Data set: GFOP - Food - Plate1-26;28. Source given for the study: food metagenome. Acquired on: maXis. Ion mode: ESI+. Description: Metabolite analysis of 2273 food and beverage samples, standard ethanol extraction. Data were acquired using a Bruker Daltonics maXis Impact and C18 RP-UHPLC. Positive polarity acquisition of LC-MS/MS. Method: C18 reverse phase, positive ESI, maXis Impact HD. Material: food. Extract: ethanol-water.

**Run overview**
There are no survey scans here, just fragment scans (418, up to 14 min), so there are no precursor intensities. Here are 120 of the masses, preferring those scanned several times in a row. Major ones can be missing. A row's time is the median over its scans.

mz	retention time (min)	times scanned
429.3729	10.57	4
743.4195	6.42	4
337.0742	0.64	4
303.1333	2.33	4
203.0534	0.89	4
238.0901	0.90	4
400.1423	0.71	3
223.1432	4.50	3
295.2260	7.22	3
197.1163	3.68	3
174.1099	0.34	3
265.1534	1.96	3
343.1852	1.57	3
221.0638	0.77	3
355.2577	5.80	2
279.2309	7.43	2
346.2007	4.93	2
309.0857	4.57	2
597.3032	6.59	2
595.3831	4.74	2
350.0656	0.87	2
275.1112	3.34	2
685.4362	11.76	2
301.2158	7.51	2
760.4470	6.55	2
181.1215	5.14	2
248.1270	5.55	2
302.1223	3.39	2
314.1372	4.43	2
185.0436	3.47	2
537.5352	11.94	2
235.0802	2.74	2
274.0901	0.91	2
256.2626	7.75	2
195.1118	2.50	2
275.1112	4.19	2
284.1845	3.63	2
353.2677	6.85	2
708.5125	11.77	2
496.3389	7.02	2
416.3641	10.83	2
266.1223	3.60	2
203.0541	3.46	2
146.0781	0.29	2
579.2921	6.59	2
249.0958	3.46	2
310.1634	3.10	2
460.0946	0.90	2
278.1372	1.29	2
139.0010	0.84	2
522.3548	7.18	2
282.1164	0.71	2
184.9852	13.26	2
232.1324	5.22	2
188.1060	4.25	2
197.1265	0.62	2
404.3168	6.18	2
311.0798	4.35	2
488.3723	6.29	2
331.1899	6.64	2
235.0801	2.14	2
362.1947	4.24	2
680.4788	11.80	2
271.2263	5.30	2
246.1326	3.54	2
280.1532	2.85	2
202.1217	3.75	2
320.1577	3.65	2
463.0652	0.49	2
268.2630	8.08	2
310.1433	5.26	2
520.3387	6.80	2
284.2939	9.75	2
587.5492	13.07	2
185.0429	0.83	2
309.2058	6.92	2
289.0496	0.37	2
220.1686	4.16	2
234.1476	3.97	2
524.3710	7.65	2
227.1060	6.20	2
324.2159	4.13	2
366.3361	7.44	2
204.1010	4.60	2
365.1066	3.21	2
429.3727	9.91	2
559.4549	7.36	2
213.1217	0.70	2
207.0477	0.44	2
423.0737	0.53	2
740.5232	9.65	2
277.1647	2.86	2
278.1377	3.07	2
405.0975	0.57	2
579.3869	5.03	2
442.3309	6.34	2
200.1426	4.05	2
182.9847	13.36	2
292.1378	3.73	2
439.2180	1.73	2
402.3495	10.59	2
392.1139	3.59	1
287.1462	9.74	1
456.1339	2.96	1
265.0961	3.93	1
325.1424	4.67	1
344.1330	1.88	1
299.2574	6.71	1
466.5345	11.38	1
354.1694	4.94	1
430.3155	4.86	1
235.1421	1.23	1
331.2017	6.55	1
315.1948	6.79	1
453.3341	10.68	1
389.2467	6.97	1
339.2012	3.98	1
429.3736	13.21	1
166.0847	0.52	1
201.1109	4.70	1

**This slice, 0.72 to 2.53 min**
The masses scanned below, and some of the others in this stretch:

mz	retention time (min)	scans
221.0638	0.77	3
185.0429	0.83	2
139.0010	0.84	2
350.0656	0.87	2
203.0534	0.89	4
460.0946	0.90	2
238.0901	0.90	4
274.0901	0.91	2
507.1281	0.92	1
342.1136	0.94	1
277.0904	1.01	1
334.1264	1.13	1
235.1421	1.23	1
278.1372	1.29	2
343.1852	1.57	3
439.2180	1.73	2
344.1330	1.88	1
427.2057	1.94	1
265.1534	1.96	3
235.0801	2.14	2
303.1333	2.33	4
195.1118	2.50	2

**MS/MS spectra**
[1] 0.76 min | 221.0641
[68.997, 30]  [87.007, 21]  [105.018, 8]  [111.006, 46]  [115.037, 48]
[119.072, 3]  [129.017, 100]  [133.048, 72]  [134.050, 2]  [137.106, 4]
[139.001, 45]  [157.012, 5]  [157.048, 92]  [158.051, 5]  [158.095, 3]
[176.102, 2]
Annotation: Ion C8H13O7+, likely [M+H]+ of C8H12O7; structure open. (p = 0.93). Class: Carboxylic acids and derivatives. A better scan would help confirm this.
Assigned peaks:
68.997: C3HO2+ loss of C5H12O5
87.007: C3H3O3+ loss of C5H10O4
105.018: C3H5O4+ loss of C5H8O3
129.017: C5H5O4+ loss of C3H8O3
157.012: C6H5O5+
157.048: C7H9O4+ loss of CH2O2 + H2O
Candidates for C8H12O7 [M+H]+, with the chance of each:
36% 2-(2-ethoxy-2-oxoethyl)-2-hydroxybutanedioic acid, CCOC(=O)CC(O)(CC(=O)O)C(=O)O
3% Citronensauredimethylester, COC(=O)CC(O)(CC(=O)OC)C(=O)O
3% 3-ethoxycarbonyl-3-hydroxypentanedioic acid, CCOC(=O)C(O)(CC(=O)O)CC(=O)O
58% something else

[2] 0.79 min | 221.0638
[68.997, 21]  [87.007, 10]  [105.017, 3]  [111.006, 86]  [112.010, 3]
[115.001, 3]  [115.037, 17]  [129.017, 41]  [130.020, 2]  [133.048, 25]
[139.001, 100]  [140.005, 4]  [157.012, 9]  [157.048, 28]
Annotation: Ion C8H13O7+, likely [M+H]+ of C8H12O7; structure open. (p = 1.00). Class: Carboxylic acids and derivatives.
Assigned peaks:
68.997: C3HO2+ loss of C5H12O5
87.007: C3H3O3+ loss of C5H10O4
111.006: C5H3O3+
115.037: C5H7O3+ loss of C3H6O4
129.017: C5H5O4+ loss of C3H8O3
133.048: C5H9O4+ loss of C3H4O3
157.012: C6H5O5+
157.048: C7H9O4+ loss of CH2O2 + H2O
Candidates for C8H12O7 [M+H]+, with the chance of each:
40% 2-(2-ethoxy-2-oxoethyl)-2-hydroxybutanedioic acid, CCOC(=O)CC(O)(CC(=O)O)C(=O)O
4% Citronensauredimethylester, COC(=O)CC(O)(CC(=O)OC)C(=O)O
3% 3-ethoxycarbonyl-3-hydroxypentanedioic acid, CCOC(=O)C(O)(CC(=O)O)CC(=O)O
53% something else

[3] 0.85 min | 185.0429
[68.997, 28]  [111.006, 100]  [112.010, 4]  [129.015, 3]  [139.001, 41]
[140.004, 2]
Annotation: Elutes with scan 1, and together they fit one molecule, C8H12O7, as [M+H]+ there and [M+H-2H2O]+ here. So this ion is probably C8H9O5+.
Assigned peaks:
68.997: C3HO2+ loss of C5H8O3
111.006: C5H3O3+ loss of C3H6O2

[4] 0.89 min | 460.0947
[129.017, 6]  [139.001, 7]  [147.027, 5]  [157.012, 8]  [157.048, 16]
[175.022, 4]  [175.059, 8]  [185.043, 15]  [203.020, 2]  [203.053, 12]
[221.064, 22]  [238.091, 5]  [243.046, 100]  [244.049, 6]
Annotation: Tentative formulas, best first: C13H23N3O13P+ 0.52. Top candidate: [M+H]+ of C13H22N3O13P. Under C13H23N3O13P+: peaks explained: 243.046 C5H11N2O9+, 238.091 C8H16NO7+, 221.064 C8H13O7+, 203.053 C8H11O6+, 185.043 C8H9O5+, 175.059 C7H11O5+, 175.022 C6H7O6+, 157.048 C7H9O4+, 157.012 C6H5O5+, 147.027 C5H7O5+. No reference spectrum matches.

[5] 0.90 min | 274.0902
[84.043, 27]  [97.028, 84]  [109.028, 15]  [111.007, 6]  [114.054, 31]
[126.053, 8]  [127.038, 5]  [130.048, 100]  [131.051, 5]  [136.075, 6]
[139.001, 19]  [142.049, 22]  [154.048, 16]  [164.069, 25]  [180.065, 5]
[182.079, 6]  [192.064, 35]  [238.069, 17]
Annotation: Ion C11H16NO7+, likely [M+H]+ of C11H15NO7; structure open. (p = 0.74). Class: Carboxylic acids and derivatives.
Assigned peaks:
84.043: C4H6NO+ loss of C7H10O6
97.028: C5H5O2+ loss of C6H11NO5
109.028: C6H5O2+ loss of C5H11NO5
111.007: C5H3O3+ loss of C6H13NO4
114.054: C5H8NO2+ loss of C6H8O5
127.038: C6H7O3+ loss of C5H9NO4
130.048: C5H8NO3+ loss of C6H8O4
136.075: C8H10NO+ loss of C3H6O6
142.049: C6H8NO3+ loss of C5H8O4
180.065: C9H10NO3+ loss of C2H6O4
192.064: C10H10NO3+
238.069: C11H12NO5+ loss of 2 H2O
Candidates for C11H17NO8 [M+H-H2O]+, with the chance of each:
8% O=C(O)C1CCC(=O)N1CC1(O)OCC(O)C(O)C1O
7% N-Fructosyl pyroglutamate, O=C(O)C1CCC(=O)N1CC1(O)OC(CO)C(O)C1O
85% something else

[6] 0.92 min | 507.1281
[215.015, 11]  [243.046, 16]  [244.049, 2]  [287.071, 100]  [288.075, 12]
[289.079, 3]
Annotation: Formula: undetermined. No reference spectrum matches.

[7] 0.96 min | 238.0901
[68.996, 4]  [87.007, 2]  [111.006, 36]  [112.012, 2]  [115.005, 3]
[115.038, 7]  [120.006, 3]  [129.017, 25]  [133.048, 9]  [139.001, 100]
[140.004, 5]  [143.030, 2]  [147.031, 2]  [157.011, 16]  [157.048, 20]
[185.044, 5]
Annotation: Ion C8H16NO7+, likely [M+NH4]+ of C8H12O7; structure open. (p = 1.00). Class: Carboxylic acids and derivatives.
Assigned peaks:
111.006: C5H3O3+
115.038: C5H7O3+ loss of C3H9NO4
129.017: C5H5O4+
157.011: C6H5O5+
157.048: C7H9O4+
185.044: C8H9O5+ loss of 2 H2O + NH3
Candidates for C8H12O7 [M+NH4]+, with the chance of each:
24% 2-(2-ethoxy-2-oxoethyl)-2-hydroxybutanedioic acid, CCOC(=O)CC(O)(CC(=O)O)C(=O)O
6% 3-ethoxycarbonyl-3-hydroxypentanedioic acid, CCOC(=O)C(O)(CC(=O)O)CC(=O)O
70% something else

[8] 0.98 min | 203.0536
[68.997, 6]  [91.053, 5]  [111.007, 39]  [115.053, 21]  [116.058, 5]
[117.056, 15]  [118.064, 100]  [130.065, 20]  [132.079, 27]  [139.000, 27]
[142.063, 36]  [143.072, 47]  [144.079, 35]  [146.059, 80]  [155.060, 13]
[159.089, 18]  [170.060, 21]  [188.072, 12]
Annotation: Comes out with scan 7, and together they fit one molecule, C8H12O7, as [M+NH4]+ there and [M+H-H2O]+ here. The ion is then C8H11O6+.

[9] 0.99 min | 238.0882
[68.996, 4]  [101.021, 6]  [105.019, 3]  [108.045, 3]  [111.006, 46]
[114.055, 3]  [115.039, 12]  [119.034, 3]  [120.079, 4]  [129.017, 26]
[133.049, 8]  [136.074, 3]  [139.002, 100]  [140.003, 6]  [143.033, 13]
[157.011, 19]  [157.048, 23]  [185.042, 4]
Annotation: Formula: undetermined. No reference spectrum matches.

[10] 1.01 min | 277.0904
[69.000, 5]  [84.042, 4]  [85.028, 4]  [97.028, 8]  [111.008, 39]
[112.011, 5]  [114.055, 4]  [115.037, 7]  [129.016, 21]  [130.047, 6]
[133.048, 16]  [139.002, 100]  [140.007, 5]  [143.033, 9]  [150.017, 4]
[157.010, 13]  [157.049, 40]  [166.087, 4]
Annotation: Ion C11H17O8+, likely [M+H]+ of C11H16O8; structure open. (p = 0.76). Class: Carboxylic acids and derivatives.
Assigned peaks:
97.028: C5H5O2+ loss of C6H12O6
111.008: C5H3O3+ loss of C6H14O5
133.048: C5H9O4+ loss of C6H8O4
143.033: C6H7O4+ loss of C5H10O4
157.049: C7H9O4+ loss of C4H8O4

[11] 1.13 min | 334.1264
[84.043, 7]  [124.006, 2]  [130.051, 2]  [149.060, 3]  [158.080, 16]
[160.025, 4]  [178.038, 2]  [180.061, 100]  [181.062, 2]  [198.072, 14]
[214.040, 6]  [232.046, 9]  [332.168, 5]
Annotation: Small ions: 158.080 C7H12NO3+, 84.043 C4H6NO+. Formula: undetermined. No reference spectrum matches.

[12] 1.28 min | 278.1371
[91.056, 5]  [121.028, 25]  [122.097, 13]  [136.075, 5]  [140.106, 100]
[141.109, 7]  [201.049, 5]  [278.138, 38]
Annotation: Ion C15H20NO4+, likely [M+H]+ of C15H19NO4; structure open. (p = 1.00). Class: Benzene and substituted derivatives.
Assigned peaks:
121.028: C7H5O2+ loss of C8H15NO2
122.097: C8H12N+ loss of C7H8O4
136.075: C8H10NO+ loss of C7H10O3
140.106: C8H14NO+ loss of C7H6O3
278.138: C15H20NO4+ (precursor)

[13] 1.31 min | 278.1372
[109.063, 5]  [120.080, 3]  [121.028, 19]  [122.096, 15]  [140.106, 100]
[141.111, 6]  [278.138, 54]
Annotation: Ion C15H20NO4+, likely [M+H]+ of C15H19NO4; structure open. (p = 1.00). Class: Benzene and substituted derivatives.
Assigned peaks:
121.028: C7H5O2+ loss of C8H15NO2
122.096: C8H12N+ loss of C7H8O4
140.106: C8H14NO+ loss of C7H6O3
278.138: C15H20NO4+ (precursor)

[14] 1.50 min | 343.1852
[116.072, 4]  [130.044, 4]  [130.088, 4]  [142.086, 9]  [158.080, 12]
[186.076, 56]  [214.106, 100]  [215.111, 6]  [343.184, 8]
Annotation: Tentative formulas, best first: C16H27N2O6+ 0.62. Top candidate: [M+H]+ of C16H26N2O6. Under C16H27N2O6+: fragments: 214.106 C10H16NO4+, 186.076 C8H12NO4+, 158.080 C7H12NO3+, 142.086 C7H12NO2+. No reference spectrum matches.

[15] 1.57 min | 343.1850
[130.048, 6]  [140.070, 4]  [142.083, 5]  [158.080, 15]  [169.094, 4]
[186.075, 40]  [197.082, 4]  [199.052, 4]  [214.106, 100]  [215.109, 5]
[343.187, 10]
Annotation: Tentative formulas, best first: C16H27N2O6+ 0.34. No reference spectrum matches.

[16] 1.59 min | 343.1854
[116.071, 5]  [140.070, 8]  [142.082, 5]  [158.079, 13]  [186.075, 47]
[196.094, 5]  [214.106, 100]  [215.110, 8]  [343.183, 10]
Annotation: Tentative composition C16H27N2O6+. Another ion of the same compound would help confirm this. (p = 0.51).
Assigned peaks:
140.070: C7H10NO2+
158.079: C7H12NO3+ loss of C9H15NO3
186.075: C8H12NO4+ loss of C8H15NO2
214.106: C10H16NO4+ loss of C6H11NO2
343.183: C16H27N2O6+ (precursor)

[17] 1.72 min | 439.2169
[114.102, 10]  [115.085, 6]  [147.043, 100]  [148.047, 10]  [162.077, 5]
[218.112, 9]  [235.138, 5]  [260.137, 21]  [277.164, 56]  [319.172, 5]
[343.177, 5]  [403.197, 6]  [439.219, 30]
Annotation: Ion C20H31N4O7+, likely [M+H]+ of C20H30N4O7; structure open. (p = 0.98). Class: Cinnamic acids and derivatives.
Assigned peaks:
114.102: C5H12N3+
147.043: C9H7O2+
218.112: C8H16N3O4+
235.138: C8H19N4O4+
260.137: C14H18N3O2+ loss of C6H13NO5
277.164: C14H21N4O2+ loss of C6H10O5
343.177: C18H23N4O3+
403.197: C20H27N4O5+ loss of 2 H2O
439.219: C20H31N4O7+ (precursor)
Candidates for C20H30N4O7 [M+H]+, with the chance of each:
15% N=C(NCCCCNC(=O)C=Cc1ccc(O)cc1)NC1OC(CO)C(O)C(O)C1O (in silico)
85% something else

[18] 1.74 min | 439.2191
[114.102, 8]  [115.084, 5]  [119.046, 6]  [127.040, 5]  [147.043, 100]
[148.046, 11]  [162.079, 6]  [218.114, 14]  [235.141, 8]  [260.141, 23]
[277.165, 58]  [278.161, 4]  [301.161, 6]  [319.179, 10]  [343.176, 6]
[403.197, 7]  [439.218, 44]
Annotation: Ion C20H31N4O7+, likely [M+H]+ of C20H30N4O7; structure open. (p = 0.99). Class: Cinnamic acids and derivatives.
Assigned peaks:
114.102: C5H12N3+
147.043: C9H7O2+
260.141: C19H18N+
277.165: C14H21N4O2+ loss of C6H10O5
343.176: C18H23N4O3+
403.197: C20H27N4O5+ loss of 2 H2O
439.218: C20H31N4O7+ (precursor)
Candidates for C20H30N4O7 [M+H]+, with the chance of each:
15% N=C(NCCCCNC(=O)C=Cc1ccc(O)cc1)NC1OC(CO)C(O)C(O)C1O (in silico)
85% something else

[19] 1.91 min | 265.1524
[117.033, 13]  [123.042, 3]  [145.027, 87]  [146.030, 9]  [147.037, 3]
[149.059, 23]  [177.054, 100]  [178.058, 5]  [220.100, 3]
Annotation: Putatively Feruloylputrescine (C14H20N2O3, [M+H]+): COc1cc(C=CC(=O)NCCCCN)ccc1O A positional isomer or stereoisomer could give the same spectrum. Class: Phenylpropanoids and polyketides / Cinnamic acids and derivatives.
Assigned peaks:
117.033: C8H5O+ loss of C6H16N2O2
145.027: C9H5O2+
149.059: C9H9O2+ loss of C5H12N2O
177.054: C10H9O3+ feruloyl acylium

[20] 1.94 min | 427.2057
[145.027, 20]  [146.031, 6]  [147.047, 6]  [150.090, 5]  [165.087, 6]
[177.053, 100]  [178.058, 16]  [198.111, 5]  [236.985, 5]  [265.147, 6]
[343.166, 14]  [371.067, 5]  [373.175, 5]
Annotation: Ion C20H31N2O8+, likely [M+H]+ of C20H30N2O8; structure open. (p = 0.93). Class: Cinnamic acids and derivatives.
Assigned peaks:
145.027: C9H5O2+
150.090: C9H12NO+
177.053: C10H9O3+
198.111: C10H16NO3+
373.175: C20H25N2O5+ loss of 3 H2O
Candidates for C20H30N2O8 [M+H]+, with the chance of each:
21% COc1cc(C=CC(=O)NCCCCNCC(=O)C(O)C(O)C(O)CO)ccc1O (in silico)
79% something else

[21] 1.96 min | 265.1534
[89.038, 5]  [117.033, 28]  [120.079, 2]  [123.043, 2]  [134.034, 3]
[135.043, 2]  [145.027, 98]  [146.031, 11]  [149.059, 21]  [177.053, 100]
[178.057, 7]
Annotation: Level 2: Feruloylputrescine | C14H20N2O3 | [M+H]+ | COc1cc(C=CC(=O)NCCCCN)ccc1O. (Phenylpropanoids and polyketides > Cinnamic acids and derivatives).
Assigned peaks:
89.038: C7H5+ loss of C7H16N2O3
117.033: C8H5O+ loss of C6H16N2O2
135.043: C8H7O2+ loss of C6H14N2O
145.027: C9H5O2+
149.059: C9H9O2+ loss of C5H12N2O
177.053: C10H9O3+ feruloyl acylium

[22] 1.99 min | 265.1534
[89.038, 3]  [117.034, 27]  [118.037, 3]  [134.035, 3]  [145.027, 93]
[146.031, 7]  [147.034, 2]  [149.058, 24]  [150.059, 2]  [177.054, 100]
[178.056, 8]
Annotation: [M+H]+ of Feruloylputrescine (C14H20N2O3); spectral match. COc1cc(C=CC(=O)NCCCCN)ccc1O Stereochemistry is not determined. Class: Phenylpropanoids and polyketides / Cinnamic acids and derivatives.
Assigned peaks:
89.038: C7H5+ loss of C7H16N2O3
117.034: C8H5O+ loss of C6H16N2O2
145.027: C9H5O2+
149.058: C9H9O2+ loss of C5H12N2O
177.054: C10H9O3+ feruloyl acylium

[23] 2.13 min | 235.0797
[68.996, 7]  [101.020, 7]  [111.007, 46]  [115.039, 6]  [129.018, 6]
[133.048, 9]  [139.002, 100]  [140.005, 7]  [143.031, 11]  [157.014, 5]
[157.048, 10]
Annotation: Ion C9H15O7+, likely [M+H]+ of C9H14O7; structure open. (p = 1.00). Class: Carboxylic acids and derivatives.
Assigned peaks:
68.996: C3HO2+ loss of C6H14O5
111.007: C5H3O3+
115.039: C5H7O3+ loss of C4H8O4
129.018: C5H5O4+ loss of C4H10O3
133.048: C5H9O4+ loss of C4H6O3
157.048: C7H9O4+ loss of C2H6O3
Candidates for C9H14O7 [M+H]+, with the chance of each:
14% 3-ethoxycarbonyl-3-hydroxy-5-methoxy-5-oxopentanoic acid, CCOC(=O)C(O)(CC(=O)O)CC(=O)OC
4% 5-ethoxy-3-hydroxy-3-methoxycarbonyl-5-oxopentanoic acid, CCOC(=O)CC(O)(CC(=O)O)C(=O)OC (in silico)
3% CCOC(=O)CC(O)(CC(=O)OC)C(=O)O (in silico)
79% something else

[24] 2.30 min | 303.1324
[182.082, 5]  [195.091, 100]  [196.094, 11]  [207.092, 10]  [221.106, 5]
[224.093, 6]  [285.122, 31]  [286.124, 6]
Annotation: Tentatively Aspergillspin B, OCC(O)C(O)CC(O)c1nccc2c1[nH]c1ccccc12 (C16H18N2O4, [M+H]+). (p = 0.63). Class: Harmala alkaloids.
Assigned peaks:
195.091: C13H11N2+ loss of C3H8O4
221.106: C15H13N2+
285.122: C16H17N2O3+ loss of H2O
Candidates for C16H18N2O4 [M+H]+, with the chance of each:
63% Aspergillspin B, OCC(O)C(O)CC(O)c1nccc2c1[nH]c1ccccc12
37% something else

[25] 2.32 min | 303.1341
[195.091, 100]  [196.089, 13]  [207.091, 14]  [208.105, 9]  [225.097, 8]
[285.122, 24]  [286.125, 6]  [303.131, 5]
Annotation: Tentatively Aspergillspin B, OCC(O)C(O)CC(O)c1nccc2c1[nH]c1ccccc12 (C16H18N2O4, [M+H]+). (p = 0.62). Class: Harmala alkaloids.
Assigned peaks:
195.091: C13H11N2+ loss of C3H8O4
207.091: C14H11N2+
285.122: C16H17N2O3+ loss of H2O
303.131: C16H19N2O4+ (precursor)
Candidates for C16H18N2O4 [M+H]+, with the chance of each:
62% Aspergillspin B, OCC(O)C(O)CC(O)c1nccc2c1[nH]c1ccccc12
38% something else

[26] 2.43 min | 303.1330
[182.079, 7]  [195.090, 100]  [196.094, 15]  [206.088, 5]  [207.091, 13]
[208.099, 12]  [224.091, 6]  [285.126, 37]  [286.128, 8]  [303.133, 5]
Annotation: Tentatively Aspergillspin B, OCC(O)C(O)CC(O)c1nccc2c1[nH]c1ccccc12 (C16H18N2O4, [M+H]+). (p = 0.63). Class: Harmala alkaloids.
Assigned peaks:
182.079: C9H12NO3+ loss of C7H7NO
195.090: C13H11N2+ loss of C3H8O4
207.091: C14H11N2+
208.099: C14H12N2+•
224.091: C11H14NO4+ loss of C5H5N
303.133: C16H19N2O4+ (precursor)
Candidates for C16H18N2O4 [M+H]+, with the chance of each:
63% Aspergillspin B, OCC(O)C(O)CC(O)c1nccc2c1[nH]c1ccccc12
37% something else

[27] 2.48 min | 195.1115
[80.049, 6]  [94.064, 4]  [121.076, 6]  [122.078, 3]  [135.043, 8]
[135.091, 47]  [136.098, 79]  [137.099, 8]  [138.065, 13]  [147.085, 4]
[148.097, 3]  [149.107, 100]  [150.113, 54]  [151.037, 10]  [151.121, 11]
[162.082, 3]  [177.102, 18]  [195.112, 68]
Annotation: Ion C10H15N2O2+, likely [M+H]+ of C10H14N2O2; structure open. (p = 0.99). Class: Diazines.
Assigned peaks:
80.049: C5H6N+ loss of C5H9NO2
121.076: C7H9N2+ loss of C3H6O2
135.043: C8H7O2+ loss of C2H8N2
135.091: C8H11N2+ loss of C2H4O2
136.098: C8H12N2+•
149.107: C9H13N2+ loss of CH2O2
151.121: C9H15N2+ loss of CO2
177.102: C10H13N2O+ loss of H2O
195.112: C10H15N2O2+ (precursor)

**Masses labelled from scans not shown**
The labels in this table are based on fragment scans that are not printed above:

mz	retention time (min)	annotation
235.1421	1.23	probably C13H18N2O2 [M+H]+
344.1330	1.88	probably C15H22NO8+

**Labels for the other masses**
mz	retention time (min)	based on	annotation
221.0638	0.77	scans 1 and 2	probably C8H12O7 [M+H]+
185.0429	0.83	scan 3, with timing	probably [M+H-2H2O]+ of the molecule that gives 221.0638 (C8H12O7)
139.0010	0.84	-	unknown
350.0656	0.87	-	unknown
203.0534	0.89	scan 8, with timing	probably [M+H-H2O]+ of the molecule that gives 238.0901 (C8H12O7)
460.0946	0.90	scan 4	unknown
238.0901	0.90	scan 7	probably C8H12O7 [M+NH4]+
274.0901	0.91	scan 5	probably C11H15NO7 [M+H]+
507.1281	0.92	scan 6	unknown
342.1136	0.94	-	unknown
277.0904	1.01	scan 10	probably C11H16O8 [M+H]+
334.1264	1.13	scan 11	unknown
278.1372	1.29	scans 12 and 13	probably C15H19NO4 [M+H]+
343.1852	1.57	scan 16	tentatively C16H27N2O6+
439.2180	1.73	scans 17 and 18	probably C20H30N4O7 [M+H]+
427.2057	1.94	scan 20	probably C20H30N2O8 [M+H]+
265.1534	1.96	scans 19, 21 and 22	putatively Feruloylputrescine, C14H20N2O3 [M+H]+
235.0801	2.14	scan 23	probably C9H14O7 [M+H]+
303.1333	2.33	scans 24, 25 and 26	tentatively Aspergillspin B, C16H18N2O4 [M+H]+
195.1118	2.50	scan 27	probably C10H14N2O2 [M+H]+

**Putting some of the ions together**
- At 0.77 min, 2 masses probably come from one molecule, C8H12O7: 221.0638 [M+H]+ and 185.0429 [M+H-2H2O]+.
- At 0.90 min, 2 masses probably come from one molecule, C8H12O7: 238.0901 [M+NH4]+ and 203.0534 [M+H-H2O]+.